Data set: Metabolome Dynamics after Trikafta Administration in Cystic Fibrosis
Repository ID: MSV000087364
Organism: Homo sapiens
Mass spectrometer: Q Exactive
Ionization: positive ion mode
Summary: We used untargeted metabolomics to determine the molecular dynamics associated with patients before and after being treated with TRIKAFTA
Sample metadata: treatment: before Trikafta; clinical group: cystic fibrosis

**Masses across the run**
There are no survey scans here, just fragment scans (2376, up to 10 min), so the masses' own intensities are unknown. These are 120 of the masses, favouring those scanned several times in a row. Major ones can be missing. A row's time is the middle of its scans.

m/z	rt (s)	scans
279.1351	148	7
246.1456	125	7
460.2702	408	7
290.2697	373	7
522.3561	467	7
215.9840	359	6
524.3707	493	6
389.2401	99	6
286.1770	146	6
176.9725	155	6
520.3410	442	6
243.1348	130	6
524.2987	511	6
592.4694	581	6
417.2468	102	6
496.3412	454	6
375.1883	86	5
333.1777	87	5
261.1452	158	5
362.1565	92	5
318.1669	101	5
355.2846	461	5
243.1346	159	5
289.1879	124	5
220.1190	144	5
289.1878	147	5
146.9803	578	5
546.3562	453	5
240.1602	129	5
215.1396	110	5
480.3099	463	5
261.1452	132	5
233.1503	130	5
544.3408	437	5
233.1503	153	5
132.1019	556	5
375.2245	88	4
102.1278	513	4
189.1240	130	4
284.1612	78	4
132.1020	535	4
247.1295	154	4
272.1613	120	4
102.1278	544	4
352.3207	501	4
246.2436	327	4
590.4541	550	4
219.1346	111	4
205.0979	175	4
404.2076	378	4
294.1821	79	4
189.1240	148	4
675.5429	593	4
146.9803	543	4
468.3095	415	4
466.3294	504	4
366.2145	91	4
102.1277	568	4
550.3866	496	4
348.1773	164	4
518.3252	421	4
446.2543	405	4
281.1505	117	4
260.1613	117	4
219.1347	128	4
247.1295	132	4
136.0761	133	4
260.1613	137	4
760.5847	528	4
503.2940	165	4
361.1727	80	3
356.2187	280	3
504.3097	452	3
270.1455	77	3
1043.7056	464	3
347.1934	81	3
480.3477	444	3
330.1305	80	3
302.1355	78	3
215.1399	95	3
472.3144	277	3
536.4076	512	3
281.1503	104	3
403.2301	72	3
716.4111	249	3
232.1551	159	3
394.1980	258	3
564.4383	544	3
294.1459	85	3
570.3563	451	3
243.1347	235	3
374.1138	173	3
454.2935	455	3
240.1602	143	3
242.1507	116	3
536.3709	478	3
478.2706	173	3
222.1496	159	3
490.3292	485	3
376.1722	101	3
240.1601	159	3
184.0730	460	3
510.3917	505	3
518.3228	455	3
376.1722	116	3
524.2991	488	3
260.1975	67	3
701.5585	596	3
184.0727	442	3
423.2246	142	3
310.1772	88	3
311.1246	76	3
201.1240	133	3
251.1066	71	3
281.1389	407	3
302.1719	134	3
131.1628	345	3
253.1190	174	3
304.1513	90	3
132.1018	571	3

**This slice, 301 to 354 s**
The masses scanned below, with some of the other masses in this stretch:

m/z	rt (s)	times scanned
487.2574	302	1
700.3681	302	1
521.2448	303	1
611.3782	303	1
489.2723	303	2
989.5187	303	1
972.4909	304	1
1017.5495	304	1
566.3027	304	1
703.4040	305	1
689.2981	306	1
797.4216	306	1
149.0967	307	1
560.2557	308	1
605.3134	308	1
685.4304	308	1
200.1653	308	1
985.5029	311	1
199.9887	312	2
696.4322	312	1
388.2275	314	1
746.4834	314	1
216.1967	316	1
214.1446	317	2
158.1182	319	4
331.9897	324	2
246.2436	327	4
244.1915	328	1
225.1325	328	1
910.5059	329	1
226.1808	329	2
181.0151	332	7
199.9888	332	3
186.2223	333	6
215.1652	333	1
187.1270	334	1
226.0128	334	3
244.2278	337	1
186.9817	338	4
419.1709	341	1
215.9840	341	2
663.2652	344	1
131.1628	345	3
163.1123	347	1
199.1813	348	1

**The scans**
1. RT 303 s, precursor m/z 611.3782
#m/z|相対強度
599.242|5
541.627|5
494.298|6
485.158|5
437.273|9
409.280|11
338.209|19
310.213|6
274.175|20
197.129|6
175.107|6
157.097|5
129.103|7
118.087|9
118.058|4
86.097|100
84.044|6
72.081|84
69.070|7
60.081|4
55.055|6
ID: Fragments: 86.097 C5H12N+, 72.081 C4H10N+. Likely formula C29H50N6O8 ([M+H]+, ion C29H51N6O8+). Estimated probability 0.85.
Structure candidates for C29H50N6O8 [M+H]+, most likely first: CCC(C)C(NC(=O)C(CC(C)C)NC(=O)C1CCC(=O)N1)C(=O)NC(C(=O)NCC(=O)NC(C(=O)O)C(C)C)C(C)C (in silico): 7%; CCC(C)C(NC(=O)C1CCC(=O)N1)C(=O)NC(C(=O)NC(C(=O)NCC(=O)NC(C(=O)O)C(C)C)C(C)C)C(C)CC (in silico): 3%; other: 90%

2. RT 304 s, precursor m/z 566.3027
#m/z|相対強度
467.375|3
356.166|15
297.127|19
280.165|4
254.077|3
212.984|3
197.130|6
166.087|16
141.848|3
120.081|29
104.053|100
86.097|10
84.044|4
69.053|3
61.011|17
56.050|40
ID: Fragment formulas: 120.081 C8H10N+, 104.053 C4H10NS+, 61.011 C2H5S+, 56.050 C3H6N+. Best ion formula, uncertain: C27H44N5O6S+. Estimated probability 0.69.
Structure candidates for C27H43N5O6S [M+H]+, most likely first: CSCCC(NC=O)C(=O)NC(CC(C)C)C(=O)NC(Cc1ccccc1)C(=O)NC(CCCCN)C(=O)O: 16%; CSCCC(NC=O)C(=O)NC(CC(C)C)C(=O)NC(CCCCN)C(=O)NC(Cc1ccccc1)C(=O)O: 4%; CSCCC(N)C(=O)NC(C(=O)NC(C)C(=O)NC(C(=O)NC(Cc1ccccc1)C(=O)O)C(C)C)C(C)C (in silico): 4%; other: 76%

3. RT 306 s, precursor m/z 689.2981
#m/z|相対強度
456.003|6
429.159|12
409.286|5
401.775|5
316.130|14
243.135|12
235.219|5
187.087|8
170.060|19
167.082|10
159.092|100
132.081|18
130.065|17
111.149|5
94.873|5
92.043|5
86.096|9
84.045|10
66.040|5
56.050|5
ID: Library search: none. No formula scored well. By mass alone: 159.092 C10H11N2+, 132.081 C9H10N+, 130.065 C9H8N+, 86.096 C5H12N+, 84.045 C4H6NO+. Often a marker: 159.092 (tryptophan immonium), 130.065 (indole methylene); isomers are possible.

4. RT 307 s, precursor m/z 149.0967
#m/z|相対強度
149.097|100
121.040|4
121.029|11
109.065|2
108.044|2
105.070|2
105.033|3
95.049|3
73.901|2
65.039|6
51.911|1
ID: Assigned product ions: 109.065 C7H9O+, 105.033 C7H5O+, 95.049 C6H7O+, 65.039 C5H5+. Ion formula C10H13O+; adduct and structure open.

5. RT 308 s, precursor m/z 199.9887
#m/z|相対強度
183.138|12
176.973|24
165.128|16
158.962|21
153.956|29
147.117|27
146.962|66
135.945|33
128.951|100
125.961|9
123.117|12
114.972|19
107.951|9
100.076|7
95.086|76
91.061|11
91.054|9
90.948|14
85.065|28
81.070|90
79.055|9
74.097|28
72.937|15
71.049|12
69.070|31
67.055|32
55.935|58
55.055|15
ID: Reads as iron adduct ion (FeC5H8N2O3+). Estimated probability 0.97.

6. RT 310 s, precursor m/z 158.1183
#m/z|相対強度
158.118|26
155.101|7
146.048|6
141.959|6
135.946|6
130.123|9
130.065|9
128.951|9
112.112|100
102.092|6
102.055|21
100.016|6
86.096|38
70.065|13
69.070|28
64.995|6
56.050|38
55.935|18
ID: Assigned ions: 112.112 C7H14N+, 86.096 C5H12N+, 56.050 C3H6N+. Likely formula C8H15NO2 ([M+H]+, ion C8H16NO2+). Estimated probability 0.84.
Structure candidates for C8H15NO2 [M+H]+, most likely first: 2-(ethenylamino)-4-methylpentanoic acid, C=CNC(CC(C)C)C(=O)O: 12%; 2-methyl-4-(2-methylpropyl)-1,3-oxazolidin-5-one, CC(C)CC1NC(C)OC1=O: 4%; other: 84%

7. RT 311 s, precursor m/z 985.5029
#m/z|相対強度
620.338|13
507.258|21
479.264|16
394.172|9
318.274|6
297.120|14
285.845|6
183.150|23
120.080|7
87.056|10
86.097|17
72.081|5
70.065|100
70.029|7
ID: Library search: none. No formula scored well. By mass alone: 120.080 C8H10N+, 87.056 C3H7N2O+, 86.097 C5H12N+, 70.065 C4H8N+, 70.029 C3H4NO+. Often a marker: 86.097 (leucine or isoleucine immonium), 70.065 (proline immonium); isomers are possible.

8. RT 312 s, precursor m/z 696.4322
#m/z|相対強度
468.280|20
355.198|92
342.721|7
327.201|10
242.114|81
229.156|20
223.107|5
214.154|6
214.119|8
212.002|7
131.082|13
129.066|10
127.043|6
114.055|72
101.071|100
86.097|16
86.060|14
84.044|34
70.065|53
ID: Fragment formulas: 242.114 C10H16N3O4+, 229.156 C11H21N2O3+, 114.055 C5H8NO2+, 101.071 C4H9N2O+, 84.044 C4H6NO+, 70.065 C4H8N+. Best ion formula, uncertain: C33H58N7O9+. Estimated probability 0.69.

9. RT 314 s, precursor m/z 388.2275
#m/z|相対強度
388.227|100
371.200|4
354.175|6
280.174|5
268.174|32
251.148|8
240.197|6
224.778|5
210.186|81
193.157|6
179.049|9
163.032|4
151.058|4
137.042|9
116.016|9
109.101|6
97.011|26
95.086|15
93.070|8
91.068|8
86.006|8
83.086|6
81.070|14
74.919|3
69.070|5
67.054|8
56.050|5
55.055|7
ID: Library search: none. Tentative formulas, best first: C18H34N3O4S+, score 0.76. Top candidate: [M+H]+ of C18H33N3O4S. Assuming C18H34N3O4S+: assigned ions: 268.174 C15H26NOS+, 210.186 C13H24NO+, 116.016 C4H6NOS+, 97.011 C5H5S+, 95.086 C7H11+, 81.070 C6H9+.

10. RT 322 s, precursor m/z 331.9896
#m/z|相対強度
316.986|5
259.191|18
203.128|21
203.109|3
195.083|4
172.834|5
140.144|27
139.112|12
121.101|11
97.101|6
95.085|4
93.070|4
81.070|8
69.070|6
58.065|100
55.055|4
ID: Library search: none. No formula scored well. By mass alone: 121.101 C9H13+, 97.101 C7H13+, 81.070 C6H9+, 69.070 C5H9+, 58.065 C3H8N+.

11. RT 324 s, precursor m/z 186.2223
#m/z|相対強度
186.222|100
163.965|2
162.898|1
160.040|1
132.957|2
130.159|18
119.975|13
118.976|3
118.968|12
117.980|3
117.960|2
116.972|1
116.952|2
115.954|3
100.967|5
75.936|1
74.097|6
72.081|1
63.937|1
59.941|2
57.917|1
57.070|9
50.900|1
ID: Ion formula C12H28N+; adduct and structure open.

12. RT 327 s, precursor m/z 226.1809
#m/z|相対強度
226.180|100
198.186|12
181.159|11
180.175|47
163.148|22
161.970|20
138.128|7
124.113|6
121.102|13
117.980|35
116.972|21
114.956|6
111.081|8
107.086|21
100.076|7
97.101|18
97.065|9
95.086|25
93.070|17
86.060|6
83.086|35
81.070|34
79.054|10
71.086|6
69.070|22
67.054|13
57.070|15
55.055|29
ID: Fragment formulas: 180.175 C12H22N+, 83.086 C6H11+, 81.070 C6H9+. Best ion formula, uncertain: C13H24NO2+. Estimated probability 0.81.
Structure candidates for C13H25NO3 [M+H-H2O]+, most likely first: 13-amino-13-oxotridecanoic acid, NC(=O)CCCCCCCCCCCC(=O)O (in silico): 11%; other: 89%

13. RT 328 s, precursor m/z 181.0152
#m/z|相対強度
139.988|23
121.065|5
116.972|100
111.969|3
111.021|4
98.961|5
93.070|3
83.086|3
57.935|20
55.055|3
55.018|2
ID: Likely inorganic or metal-containing ion. Estimated probability 0.80.

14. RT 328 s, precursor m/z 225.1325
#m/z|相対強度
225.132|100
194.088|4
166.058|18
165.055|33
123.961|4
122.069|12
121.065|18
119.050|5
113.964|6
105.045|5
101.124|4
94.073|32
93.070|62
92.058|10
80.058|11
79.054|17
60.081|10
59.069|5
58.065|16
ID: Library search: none. No formula scored well. Losses from the precursor: C3H9N to 166.058. By mass alone: 93.070 C7H9+, 79.054 C6H7+, 60.081 C3H10N+, 58.065 C3H8N+.

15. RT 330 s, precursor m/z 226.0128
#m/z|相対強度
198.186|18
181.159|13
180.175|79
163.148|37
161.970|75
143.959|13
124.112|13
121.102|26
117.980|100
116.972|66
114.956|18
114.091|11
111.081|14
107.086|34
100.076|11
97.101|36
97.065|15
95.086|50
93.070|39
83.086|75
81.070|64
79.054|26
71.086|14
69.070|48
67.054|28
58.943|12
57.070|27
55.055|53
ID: Likely inorganic or metal-containing ion. A better scan would help confirm this. Estimated probability 0.78.

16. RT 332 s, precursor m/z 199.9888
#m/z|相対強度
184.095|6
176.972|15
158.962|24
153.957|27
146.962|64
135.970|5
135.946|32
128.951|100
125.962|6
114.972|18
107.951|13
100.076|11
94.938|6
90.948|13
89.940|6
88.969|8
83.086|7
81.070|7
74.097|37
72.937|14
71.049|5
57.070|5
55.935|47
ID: Likely inorganic or metal-containing ion. Estimated probability 0.80.

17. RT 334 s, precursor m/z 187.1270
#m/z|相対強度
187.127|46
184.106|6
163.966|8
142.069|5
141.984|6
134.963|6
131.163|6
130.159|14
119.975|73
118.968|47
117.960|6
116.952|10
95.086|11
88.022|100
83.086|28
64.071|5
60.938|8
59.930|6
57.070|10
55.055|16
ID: Peaks explained: 88.022 C3H6NS+, 83.086 C6H11+. [M+H]+ of C9H18N2S, probably 3-cyclohexyl-1,1-dimethylthiourea, CN(C)C(=S)NC1CCCCC1. Estimated probability 0.72.
Structure candidates for C9H18N2S [M+H]+, most likely first: 3-cyclohexyl-1,1-dimethylthiourea, CN(C)C(=S)NC1CCCCC1: 72%; other: 28%

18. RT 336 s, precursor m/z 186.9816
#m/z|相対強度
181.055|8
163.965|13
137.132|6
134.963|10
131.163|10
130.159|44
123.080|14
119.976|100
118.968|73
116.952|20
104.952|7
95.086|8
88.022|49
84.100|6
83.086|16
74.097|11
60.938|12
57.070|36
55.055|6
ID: Likely inorganic or metal-containing ion. Estimated probability 0.80.

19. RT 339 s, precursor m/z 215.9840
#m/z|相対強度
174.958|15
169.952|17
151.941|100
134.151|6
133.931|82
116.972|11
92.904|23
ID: Likely inorganic or metal-containing ion. Estimated probability 0.80.

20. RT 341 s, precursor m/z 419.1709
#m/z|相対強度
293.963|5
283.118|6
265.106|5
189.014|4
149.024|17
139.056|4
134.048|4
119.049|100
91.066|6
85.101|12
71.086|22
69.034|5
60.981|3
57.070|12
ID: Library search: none. No formula scored well. By mass alone: 85.101 C6H13+, 71.086 C5H11+, 69.034 C4H5O+, 57.070 C4H9+.

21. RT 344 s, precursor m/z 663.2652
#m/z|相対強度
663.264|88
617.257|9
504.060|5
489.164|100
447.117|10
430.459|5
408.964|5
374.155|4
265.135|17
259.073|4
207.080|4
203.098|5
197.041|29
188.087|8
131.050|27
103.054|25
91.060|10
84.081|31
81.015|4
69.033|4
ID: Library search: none. No formula scored well. By mass alone: 103.054 C8H7+, 84.081 C5H10N+. Often a marker: 84.081 (lysine or pipecolate immonium); isomers are possible.

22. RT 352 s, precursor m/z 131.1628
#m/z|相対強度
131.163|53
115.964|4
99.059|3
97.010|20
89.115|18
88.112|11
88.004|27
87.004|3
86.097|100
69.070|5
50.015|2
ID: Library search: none. No formula scored well. Losses from the precursor: C3H6 to 89.115.

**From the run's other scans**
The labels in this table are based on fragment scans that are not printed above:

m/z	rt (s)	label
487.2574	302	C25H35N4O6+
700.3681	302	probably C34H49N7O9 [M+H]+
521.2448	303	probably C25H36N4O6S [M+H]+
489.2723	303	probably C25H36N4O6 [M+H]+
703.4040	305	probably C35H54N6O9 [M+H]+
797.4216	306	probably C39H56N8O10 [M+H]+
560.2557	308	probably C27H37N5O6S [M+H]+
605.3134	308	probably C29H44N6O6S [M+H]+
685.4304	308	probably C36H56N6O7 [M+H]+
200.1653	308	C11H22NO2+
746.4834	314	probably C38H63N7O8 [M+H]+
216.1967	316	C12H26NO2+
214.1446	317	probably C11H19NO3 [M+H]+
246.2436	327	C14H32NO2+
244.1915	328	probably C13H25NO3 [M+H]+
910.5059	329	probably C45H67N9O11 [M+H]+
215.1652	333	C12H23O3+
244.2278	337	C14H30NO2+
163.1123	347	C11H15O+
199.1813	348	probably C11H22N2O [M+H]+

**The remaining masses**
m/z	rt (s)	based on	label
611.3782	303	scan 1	probably C29H50N6O8 [M+H]+
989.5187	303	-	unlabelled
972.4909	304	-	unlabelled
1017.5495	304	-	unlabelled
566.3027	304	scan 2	tentatively C27H44N5O6S+
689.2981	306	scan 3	unlabelled
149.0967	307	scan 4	probably C10H13O+
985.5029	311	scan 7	unlabelled
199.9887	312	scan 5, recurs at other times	probably an iron adduct ion (perhaps background, or a peak's tail)
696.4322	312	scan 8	tentatively C33H58N7O9+
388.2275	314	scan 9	unlabelled
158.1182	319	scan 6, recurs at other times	probably C8H15NO2 [M+H]+ (perhaps background, or a peak's tail)
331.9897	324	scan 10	unlabelled
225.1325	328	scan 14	unlabelled
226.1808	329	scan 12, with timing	probably [M+H-H2O]+ of the molecule that gives 244.1915 (C13H25NO3)
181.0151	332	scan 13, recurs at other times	probably an inorganic or metal-containing ion (perhaps background, or a peak's tail)
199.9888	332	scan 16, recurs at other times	probably an inorganic or metal-containing ion (perhaps background, or a peak's tail)
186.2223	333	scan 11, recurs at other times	probably C12H28N+ (perhaps background, or a peak's tail)
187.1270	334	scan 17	likely 3-cyclohexyl-1,1-dimethylthiourea, C9H18N2S [M+H]+
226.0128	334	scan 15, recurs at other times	probably an inorganic or metal-containing ion (perhaps background, or a peak's tail)
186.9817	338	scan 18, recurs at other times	probably an inorganic or metal-containing ion (perhaps background, or a peak's tail)
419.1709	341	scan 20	unlabelled
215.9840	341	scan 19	probably an inorganic or metal-containing ion
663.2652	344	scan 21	unlabelled
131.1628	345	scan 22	unlabelled

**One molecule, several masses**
- At 328 s, 2 masses probably come from one molecule, C13H25NO3: 244.1915 [M+H]+ and 226.1808 [M+H-H2O]+.